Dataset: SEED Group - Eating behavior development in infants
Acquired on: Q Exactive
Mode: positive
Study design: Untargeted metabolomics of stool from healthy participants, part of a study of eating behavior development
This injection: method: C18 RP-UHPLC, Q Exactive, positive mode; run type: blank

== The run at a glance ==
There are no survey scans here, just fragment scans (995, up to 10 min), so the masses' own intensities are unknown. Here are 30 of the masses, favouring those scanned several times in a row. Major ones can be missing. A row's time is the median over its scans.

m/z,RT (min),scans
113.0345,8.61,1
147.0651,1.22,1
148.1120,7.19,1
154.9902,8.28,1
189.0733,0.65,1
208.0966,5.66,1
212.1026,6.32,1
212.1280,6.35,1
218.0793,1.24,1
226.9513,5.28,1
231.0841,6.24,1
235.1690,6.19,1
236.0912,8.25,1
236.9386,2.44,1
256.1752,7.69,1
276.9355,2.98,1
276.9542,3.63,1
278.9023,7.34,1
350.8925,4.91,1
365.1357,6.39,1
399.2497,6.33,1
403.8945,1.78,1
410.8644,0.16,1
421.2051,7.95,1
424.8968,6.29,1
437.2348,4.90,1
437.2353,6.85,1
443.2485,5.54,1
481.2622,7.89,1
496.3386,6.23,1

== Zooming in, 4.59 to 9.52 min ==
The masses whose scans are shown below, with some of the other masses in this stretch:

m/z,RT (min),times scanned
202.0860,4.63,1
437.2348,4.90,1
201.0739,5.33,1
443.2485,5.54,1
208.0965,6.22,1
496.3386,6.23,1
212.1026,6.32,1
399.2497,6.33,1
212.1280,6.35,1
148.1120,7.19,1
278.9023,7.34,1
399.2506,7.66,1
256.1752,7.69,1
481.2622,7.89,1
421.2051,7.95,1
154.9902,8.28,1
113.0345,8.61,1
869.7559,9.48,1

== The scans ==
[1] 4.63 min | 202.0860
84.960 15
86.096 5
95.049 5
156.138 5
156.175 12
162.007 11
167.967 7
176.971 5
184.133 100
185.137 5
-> Tentative composition C12H12NO2+. This spectrum alone may not be enough to confirm it. Much of the strong signal is not assigned to this ion.

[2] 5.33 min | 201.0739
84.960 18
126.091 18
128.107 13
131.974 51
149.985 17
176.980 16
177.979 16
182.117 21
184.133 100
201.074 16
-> No annotation.

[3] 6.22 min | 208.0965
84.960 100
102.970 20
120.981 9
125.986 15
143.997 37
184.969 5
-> Probably not a sample metabolite as such: calcium adduct ion, CaC5H18N3O3+. Estimated probability 0.67.

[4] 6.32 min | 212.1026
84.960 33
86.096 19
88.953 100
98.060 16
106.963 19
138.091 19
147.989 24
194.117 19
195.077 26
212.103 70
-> Tentative composition C9H14N3O3+. This spectrum alone may not be enough to confirm it.

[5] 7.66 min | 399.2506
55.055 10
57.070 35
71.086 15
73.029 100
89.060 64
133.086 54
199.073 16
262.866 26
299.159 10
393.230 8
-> Likely Tri(butoxyethyl)phosphate, CCCCOCCOP(=O)(OCCOCCCC)OCCOCCCC (C18H39O7P, [M+H]+). This scan alone may not settle the call. Estimated probability 0.81.
Structure candidates for C18H39O7P [M+H]+, most likely first: 0.81 Tri(butoxyethyl)phosphate, CCCCOCCOP(=O)(OCCOCCCC)OCCOCCCC; 0.19 something else
Peak assignments: 199.073 C6H16O5P+; 133.086 C6H13O3+; 89.060 C4H9O2+; 73.029 C3H5O2+; 71.086 C5H11+; 57.070 C4H9+ (*CCCC); 55.055 C4H7+

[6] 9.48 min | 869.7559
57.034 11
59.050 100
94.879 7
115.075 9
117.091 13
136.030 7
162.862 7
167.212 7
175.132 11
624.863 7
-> Tentative composition C54H102NaO6+.
Peak assignments: 175.132 C9H19O3+; 117.091 C6H13O2+; 115.075 C6H11O2+; 59.050 C3H7O+; 57.034 C3H5O+

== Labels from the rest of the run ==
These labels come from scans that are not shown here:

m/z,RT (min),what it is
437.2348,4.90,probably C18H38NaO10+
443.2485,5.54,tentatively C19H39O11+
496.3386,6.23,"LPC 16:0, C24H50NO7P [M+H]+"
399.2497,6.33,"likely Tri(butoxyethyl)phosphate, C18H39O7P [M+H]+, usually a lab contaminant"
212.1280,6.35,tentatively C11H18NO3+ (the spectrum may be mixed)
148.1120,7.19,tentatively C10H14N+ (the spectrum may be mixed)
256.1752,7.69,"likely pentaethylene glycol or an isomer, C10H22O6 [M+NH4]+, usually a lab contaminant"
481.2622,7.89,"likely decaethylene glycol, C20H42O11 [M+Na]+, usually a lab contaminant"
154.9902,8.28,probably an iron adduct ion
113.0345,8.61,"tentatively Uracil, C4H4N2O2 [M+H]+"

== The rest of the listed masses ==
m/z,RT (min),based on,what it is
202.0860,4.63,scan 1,tentatively C12H12NO2+ (the spectrum may be mixed)
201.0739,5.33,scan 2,unlabelled
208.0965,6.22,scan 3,probably a calcium adduct ion
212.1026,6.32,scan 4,tentatively C9H14N3O3+
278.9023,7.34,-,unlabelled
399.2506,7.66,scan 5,"likely Tri(butoxyethyl)phosphate, C18H39O7P [M+H]+, usually a lab contaminant"
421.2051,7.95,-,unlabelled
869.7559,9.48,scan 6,tentatively C54H102NaO6+